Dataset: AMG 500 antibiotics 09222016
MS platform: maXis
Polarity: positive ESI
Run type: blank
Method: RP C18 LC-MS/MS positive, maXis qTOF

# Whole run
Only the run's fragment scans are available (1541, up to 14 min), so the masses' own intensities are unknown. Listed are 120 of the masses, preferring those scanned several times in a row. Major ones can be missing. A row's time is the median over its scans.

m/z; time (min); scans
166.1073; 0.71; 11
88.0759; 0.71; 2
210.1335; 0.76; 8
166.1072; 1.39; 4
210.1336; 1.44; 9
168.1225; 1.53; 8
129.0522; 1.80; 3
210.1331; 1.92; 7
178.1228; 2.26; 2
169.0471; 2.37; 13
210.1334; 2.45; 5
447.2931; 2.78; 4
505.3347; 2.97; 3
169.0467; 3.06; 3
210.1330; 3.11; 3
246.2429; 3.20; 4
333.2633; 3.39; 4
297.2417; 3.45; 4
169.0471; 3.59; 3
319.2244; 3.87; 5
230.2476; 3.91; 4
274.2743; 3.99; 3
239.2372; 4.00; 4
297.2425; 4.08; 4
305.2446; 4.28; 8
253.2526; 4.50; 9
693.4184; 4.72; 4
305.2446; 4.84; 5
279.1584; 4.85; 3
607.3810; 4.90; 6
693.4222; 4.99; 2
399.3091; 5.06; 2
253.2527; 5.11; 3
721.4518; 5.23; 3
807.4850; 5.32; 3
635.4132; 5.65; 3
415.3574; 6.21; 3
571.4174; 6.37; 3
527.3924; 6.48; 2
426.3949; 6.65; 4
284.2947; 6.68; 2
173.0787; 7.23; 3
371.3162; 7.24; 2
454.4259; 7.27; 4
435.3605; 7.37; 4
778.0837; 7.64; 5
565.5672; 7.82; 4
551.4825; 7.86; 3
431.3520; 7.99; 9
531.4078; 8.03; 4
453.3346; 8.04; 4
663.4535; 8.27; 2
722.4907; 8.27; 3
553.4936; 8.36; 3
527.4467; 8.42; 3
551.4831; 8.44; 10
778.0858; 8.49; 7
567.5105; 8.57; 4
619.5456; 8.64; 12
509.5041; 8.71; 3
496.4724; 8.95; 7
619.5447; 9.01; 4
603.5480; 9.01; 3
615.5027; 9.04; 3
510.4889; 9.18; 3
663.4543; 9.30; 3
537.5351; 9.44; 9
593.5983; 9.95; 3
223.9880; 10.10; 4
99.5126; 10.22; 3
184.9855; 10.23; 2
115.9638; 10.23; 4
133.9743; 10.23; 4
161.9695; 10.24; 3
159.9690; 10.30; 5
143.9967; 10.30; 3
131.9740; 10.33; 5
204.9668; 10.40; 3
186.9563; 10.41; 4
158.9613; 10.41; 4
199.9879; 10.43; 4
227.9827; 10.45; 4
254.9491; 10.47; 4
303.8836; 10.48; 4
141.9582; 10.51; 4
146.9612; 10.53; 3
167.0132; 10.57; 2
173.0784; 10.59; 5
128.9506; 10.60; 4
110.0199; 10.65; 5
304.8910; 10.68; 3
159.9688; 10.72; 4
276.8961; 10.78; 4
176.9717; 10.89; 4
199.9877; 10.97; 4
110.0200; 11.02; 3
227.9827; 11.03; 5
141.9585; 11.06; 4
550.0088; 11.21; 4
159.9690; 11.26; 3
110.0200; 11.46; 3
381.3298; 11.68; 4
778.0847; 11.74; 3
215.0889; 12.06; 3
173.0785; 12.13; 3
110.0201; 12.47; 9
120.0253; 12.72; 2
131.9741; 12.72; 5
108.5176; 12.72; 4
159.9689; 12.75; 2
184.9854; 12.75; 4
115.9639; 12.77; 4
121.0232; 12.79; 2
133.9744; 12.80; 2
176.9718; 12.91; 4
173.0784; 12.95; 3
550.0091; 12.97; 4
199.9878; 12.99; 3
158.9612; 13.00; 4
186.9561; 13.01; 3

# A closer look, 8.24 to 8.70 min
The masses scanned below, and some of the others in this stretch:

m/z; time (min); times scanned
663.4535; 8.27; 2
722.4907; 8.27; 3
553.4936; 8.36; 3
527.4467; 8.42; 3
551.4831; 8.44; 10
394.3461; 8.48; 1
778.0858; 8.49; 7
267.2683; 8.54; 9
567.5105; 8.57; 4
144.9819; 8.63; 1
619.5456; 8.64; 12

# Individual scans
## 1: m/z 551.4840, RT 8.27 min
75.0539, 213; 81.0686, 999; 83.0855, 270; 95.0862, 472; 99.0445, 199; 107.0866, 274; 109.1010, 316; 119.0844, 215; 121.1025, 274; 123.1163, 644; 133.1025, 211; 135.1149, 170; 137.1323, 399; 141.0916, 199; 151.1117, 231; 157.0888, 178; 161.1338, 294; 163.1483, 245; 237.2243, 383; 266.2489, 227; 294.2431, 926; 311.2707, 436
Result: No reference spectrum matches. No confident formula. Small ions: 163.1483 C12H19+, 141.0916 C8H13O2+, 137.1323 C10H17+, 123.1163 C9H15+, 109.1010 C8H13+, 99.0445 C5H7O2+, 95.0862 C7H11+, 83.0855 C6H11+.

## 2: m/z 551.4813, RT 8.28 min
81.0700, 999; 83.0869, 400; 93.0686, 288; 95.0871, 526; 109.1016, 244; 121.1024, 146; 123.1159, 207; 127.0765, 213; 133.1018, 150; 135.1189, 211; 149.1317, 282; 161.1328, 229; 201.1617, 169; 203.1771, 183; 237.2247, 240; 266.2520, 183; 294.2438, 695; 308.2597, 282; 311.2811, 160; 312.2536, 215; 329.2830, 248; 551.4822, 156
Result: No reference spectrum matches. No confident formula. Small ions: 161.1328 C12H17+, 149.1317 C11H17+, 133.1018 C10H13+, 109.1016 C8H13+, 81.0700 C6H9+.

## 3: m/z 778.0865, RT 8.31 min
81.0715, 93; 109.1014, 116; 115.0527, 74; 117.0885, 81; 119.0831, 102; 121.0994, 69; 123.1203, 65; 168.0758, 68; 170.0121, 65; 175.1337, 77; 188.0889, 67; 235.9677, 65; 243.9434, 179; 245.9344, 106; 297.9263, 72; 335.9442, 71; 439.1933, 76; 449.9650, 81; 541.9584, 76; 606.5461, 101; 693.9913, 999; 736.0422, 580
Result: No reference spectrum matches. No confident formula. Neutral losses: C3H6 to 736.0422. Small ions: 109.1014 C8H13+.

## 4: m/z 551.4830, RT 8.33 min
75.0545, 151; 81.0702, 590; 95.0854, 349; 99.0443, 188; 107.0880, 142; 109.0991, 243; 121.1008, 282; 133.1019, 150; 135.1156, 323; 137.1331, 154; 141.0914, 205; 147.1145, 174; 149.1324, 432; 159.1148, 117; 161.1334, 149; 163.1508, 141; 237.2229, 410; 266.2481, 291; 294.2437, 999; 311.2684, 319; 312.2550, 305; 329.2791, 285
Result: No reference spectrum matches. No confident formula. Small ions: 161.1334 C12H17+, 149.1324 C11H17+, 141.0914 C8H13O2+, 137.1331 C10H17+, 133.1019 C10H13+, 121.1008 C9H13+, 99.0443 C5H7O2+, 95.0854 C7H11+, 81.0702 C6H9+, 75.0545 C2H7N2O+.

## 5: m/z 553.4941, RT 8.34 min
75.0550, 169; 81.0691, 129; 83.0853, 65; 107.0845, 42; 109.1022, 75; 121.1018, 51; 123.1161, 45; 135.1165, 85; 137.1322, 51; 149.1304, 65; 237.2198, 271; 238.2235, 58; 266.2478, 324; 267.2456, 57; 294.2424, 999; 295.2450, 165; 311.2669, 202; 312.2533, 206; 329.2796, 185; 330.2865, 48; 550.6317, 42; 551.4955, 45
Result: Ion C33H65N2O4+, likely [M+H]+ of C33H64N2O4; structure open. (p = 0.81).
Peak assignments: 75.0550 C2H7N2O+ | 81.0691 C6H9+ | 83.0853 C6H11+ | 107.0845 C8H11+ | 121.1018 C9H13+ | 123.1161 C9H15+ | 135.1165 C10H15+ | 137.1322 C10H17+ | 237.2198 C16H29O+ | 266.2478 C17H32NO+ | 294.2424 C18H32NO2+ | 312.2533 C18H34NO3+ | 329.2796 C18H37N2O3+

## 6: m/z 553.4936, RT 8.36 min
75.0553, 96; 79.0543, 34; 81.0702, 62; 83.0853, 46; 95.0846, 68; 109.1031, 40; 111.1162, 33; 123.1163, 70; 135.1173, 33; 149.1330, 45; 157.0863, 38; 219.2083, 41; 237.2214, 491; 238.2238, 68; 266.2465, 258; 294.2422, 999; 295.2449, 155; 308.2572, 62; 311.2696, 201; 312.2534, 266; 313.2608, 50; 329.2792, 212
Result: Ion C33H65N2O4+, likely [M+H]+ of C33H64N2O4; structure open. (p = 0.81).
Peak assignments: 75.0553 C2H7N2O+ | 81.0702 C6H9+ | 83.0853 C6H11+ | 95.0846 C7H11+ | 123.1163 C9H15+ | 149.1330 C11H17+ | 237.2214 C16H29O+ | 266.2465 C17H32NO+ | 294.2422 C18H32NO2+ | 308.2572 C19H34NO2+ | 311.2696 C18H35N2O2+ | 312.2534 C18H34NO3+ | 329.2792 C18H37N2O3+

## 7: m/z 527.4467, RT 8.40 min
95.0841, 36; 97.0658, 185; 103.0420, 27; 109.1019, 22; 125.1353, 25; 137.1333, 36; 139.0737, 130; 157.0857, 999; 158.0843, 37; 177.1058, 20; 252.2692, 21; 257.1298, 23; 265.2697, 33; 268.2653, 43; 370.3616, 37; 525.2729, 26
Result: Tentative composition C35H59O3+. (p = 0.60).
Peak assignments: 157.0857 C8H13O3+

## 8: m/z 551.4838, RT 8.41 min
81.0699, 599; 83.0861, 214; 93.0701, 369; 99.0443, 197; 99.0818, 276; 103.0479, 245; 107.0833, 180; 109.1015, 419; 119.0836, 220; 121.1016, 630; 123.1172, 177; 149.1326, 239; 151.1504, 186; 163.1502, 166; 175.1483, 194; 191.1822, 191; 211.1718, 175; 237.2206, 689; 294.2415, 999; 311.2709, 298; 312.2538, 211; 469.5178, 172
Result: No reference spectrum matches. No confident formula. Small ions: 149.1326 C11H17+, 123.1172 C9H15+, 121.1016 C9H13+, 109.1015 C8H13+, 99.0443 C5H7O2+, 93.0701 C7H9+, 83.0861 C6H11+, 81.0699 C6H9+.

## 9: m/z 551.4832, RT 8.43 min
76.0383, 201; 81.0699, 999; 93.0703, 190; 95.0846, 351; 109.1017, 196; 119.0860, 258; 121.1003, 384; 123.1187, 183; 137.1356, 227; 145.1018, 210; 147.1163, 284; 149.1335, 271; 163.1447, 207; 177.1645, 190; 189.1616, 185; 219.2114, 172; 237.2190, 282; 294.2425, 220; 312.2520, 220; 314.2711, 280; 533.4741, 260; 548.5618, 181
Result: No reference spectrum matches. No confident formula. Neutral losses: H2O to 533.4741. Small ions: 147.1163 C11H15+, 145.1018 C11H13+, 119.0860 C9H11+, 109.1017 C8H13+, 93.0703 C7H9+, 81.0699 C6H9+, 76.0383 C2H6NO2+.

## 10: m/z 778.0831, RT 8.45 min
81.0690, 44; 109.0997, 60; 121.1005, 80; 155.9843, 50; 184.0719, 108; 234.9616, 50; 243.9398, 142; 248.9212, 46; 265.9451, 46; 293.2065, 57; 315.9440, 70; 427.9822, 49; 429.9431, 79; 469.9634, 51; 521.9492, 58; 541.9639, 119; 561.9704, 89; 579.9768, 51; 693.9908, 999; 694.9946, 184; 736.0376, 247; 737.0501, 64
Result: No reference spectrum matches. No confident formula. Neutral losses: C3H6 to 736.0376. Small ions: 121.1005 C9H13+.

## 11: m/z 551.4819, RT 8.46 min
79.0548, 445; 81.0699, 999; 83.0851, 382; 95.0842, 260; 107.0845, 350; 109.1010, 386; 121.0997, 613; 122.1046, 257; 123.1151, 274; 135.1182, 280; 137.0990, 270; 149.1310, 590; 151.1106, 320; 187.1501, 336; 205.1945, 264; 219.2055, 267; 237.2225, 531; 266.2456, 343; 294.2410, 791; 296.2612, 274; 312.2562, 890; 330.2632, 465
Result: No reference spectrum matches. No confident formula. Small ions: 109.1010 C8H13+, 83.0851 C6H11+, 81.0699 C6H9+, 79.0548 C6H7+.

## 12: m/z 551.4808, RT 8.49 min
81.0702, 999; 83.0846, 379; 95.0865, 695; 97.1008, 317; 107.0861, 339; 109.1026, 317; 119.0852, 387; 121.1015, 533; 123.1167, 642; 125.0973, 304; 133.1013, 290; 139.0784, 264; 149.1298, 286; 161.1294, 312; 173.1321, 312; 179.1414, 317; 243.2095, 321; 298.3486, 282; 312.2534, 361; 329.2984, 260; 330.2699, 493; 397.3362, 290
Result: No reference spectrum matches. No confident formula. Small ions: 173.1321 C13H17+, 133.1013 C10H13+, 123.1167 C9H15+, 121.1015 C9H13+, 119.0852 C9H11+, 107.0861 C8H11+, 97.1008 C7H13+, 95.0865 C7H11+, 83.0846 C6H11+, 81.0702 C6H9+.

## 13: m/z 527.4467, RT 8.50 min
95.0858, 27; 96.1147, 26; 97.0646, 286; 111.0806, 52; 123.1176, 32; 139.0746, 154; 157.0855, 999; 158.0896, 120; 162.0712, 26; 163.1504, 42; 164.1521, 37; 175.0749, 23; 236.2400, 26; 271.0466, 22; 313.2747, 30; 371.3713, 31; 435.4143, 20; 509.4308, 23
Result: Tentative composition C35H59O3+. (p = 0.63).
Peak assignments: 97.0646 C6H9O+ | 111.0806 C7H11O+ | 139.0746 C8H11O2+ | 157.0855 C8H13O3+

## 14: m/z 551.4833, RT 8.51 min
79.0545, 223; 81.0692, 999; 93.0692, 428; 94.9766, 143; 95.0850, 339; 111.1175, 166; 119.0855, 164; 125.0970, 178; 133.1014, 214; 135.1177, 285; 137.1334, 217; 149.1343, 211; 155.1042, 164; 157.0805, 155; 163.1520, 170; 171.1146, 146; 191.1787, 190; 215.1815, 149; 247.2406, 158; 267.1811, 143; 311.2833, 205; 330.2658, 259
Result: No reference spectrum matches. No confident formula. Small ions: 137.1334 C10H17+, 135.1177 C10H15+, 133.1014 C10H13+, 125.0970 C8H13O+, 119.0855 C9H11+, 111.1175 C8H15+, 95.0850 C7H11+, 93.0692 C7H9+, 81.0692 C6H9+, 79.0545 C6H7+.

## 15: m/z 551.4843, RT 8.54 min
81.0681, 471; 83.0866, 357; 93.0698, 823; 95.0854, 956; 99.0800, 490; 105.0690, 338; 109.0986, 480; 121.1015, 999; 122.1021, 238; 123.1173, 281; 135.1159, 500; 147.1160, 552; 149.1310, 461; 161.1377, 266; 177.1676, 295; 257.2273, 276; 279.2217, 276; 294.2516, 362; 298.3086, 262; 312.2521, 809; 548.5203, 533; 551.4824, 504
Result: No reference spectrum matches. No confident formula. Small ions: 147.1160 C11H15+, 123.1173 C9H15+, 121.1015 C9H13+, 95.0854 C7H11+, 93.0698 C7H9+.

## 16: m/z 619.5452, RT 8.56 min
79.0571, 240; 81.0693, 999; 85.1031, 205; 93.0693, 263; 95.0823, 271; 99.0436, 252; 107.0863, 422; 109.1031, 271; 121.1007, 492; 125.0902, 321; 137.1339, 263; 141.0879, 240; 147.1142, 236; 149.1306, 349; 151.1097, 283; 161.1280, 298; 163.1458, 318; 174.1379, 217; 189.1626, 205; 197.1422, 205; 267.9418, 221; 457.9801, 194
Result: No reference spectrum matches. No confident formula. Small ions: 121.1007 C9H13+, 107.0863 C8H11+, 93.0693 C7H9+, 81.0693 C6H9+.

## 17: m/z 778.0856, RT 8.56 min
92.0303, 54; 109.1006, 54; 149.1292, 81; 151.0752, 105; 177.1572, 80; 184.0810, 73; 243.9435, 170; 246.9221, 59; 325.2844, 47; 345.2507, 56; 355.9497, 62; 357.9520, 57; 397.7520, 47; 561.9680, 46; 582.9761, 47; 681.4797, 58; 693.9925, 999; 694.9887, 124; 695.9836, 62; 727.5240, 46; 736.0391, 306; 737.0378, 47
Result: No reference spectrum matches. No confident formula. Neutral losses: C3H6 to 736.0391. Small ions: 109.1006 C8H13+.

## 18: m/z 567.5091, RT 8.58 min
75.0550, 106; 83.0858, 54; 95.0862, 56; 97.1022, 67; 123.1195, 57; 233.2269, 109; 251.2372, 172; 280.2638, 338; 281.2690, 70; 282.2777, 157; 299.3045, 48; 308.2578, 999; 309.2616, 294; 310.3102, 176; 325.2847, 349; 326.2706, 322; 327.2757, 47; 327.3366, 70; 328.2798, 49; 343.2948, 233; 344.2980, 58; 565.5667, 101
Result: Ion C34H67N2O4+, likely [M+H]+ of C34H66N2O4; structure open. (p = 0.97).
Peak assignments: 75.0550 C2H7N2O+ | 83.0858 C6H11+ | 95.0862 C7H11+ | 233.2269 C17H29+ | 251.2372 C17H31O+ | 280.2638 C18H34NO+ | 282.2777 C18H36NO+ | 299.3045 C18H39N2O+ | 308.2578 C19H34NO2+ | 310.3102 C20H40NO+ | 325.2847 C19H37N2O2+ | 326.2706 C19H36NO3+ | 327.3366 C20H43N2O+ | 343.2948 C19H39N2O3+

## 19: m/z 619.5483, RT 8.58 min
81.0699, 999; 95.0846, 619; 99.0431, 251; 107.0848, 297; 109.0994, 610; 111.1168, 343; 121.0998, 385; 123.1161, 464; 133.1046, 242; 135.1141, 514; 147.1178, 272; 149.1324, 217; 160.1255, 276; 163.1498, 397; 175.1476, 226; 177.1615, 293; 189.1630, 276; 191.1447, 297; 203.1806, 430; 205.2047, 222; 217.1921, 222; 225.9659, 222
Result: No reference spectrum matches. No confident formula. Small ions: 149.1324 C11H17+, 123.1161 C9H15+, 111.1168 C8H15+, 107.0848 C8H11+, 81.0699 C6H9+.

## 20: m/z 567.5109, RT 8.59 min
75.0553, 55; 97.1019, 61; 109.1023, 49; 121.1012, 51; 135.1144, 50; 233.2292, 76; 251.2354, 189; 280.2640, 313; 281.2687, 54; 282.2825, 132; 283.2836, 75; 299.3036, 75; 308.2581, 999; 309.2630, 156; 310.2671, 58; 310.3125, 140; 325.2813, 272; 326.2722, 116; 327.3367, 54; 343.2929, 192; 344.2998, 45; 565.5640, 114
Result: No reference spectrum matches. No confident formula. Small ions: 121.1012 C9H13+, 97.1019 C7H13+, 75.0553 C2H7N2O+.

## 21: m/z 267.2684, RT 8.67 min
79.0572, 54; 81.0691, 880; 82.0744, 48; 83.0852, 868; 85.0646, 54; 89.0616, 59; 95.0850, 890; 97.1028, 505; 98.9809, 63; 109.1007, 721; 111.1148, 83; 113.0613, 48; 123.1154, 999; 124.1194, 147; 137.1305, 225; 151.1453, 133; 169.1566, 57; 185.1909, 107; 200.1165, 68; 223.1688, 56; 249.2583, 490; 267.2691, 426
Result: Composition C18H35O+; not identified further. (p = 1.00).
Peak assignments: 81.0691 C6H9+ (loss of C12H26O) | 83.0852 C6H11+ (loss of C12H24O) | 85.0646 C5H9O+ (loss of C13H26) | 95.0850 C7H11+ (loss of C11H24O) | 109.1007 C8H13+ (loss of C10H22O) | 185.1909 C12H25O+ (loss of C6H10) | 249.2583 C18H33+ (loss of H2O) | 267.2691 C18H35O+ precursor

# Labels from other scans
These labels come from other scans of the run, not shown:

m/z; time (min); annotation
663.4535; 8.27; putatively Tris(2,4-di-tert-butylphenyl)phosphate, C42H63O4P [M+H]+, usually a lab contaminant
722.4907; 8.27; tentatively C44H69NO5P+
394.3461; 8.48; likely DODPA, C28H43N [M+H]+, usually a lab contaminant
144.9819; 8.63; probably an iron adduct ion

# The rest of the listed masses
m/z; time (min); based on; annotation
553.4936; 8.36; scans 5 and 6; probably C33H64N2O4 [M+H]+
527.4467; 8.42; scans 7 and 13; tentatively C35H59O3+
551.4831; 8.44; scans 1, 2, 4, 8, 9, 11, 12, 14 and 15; not assigned
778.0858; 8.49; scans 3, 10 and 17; not assigned
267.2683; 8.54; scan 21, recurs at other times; C18H35O+ (perhaps background, or a peak's tail)
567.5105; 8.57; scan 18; probably C34H66N2O4 [M+H]+
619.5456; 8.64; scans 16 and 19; not assigned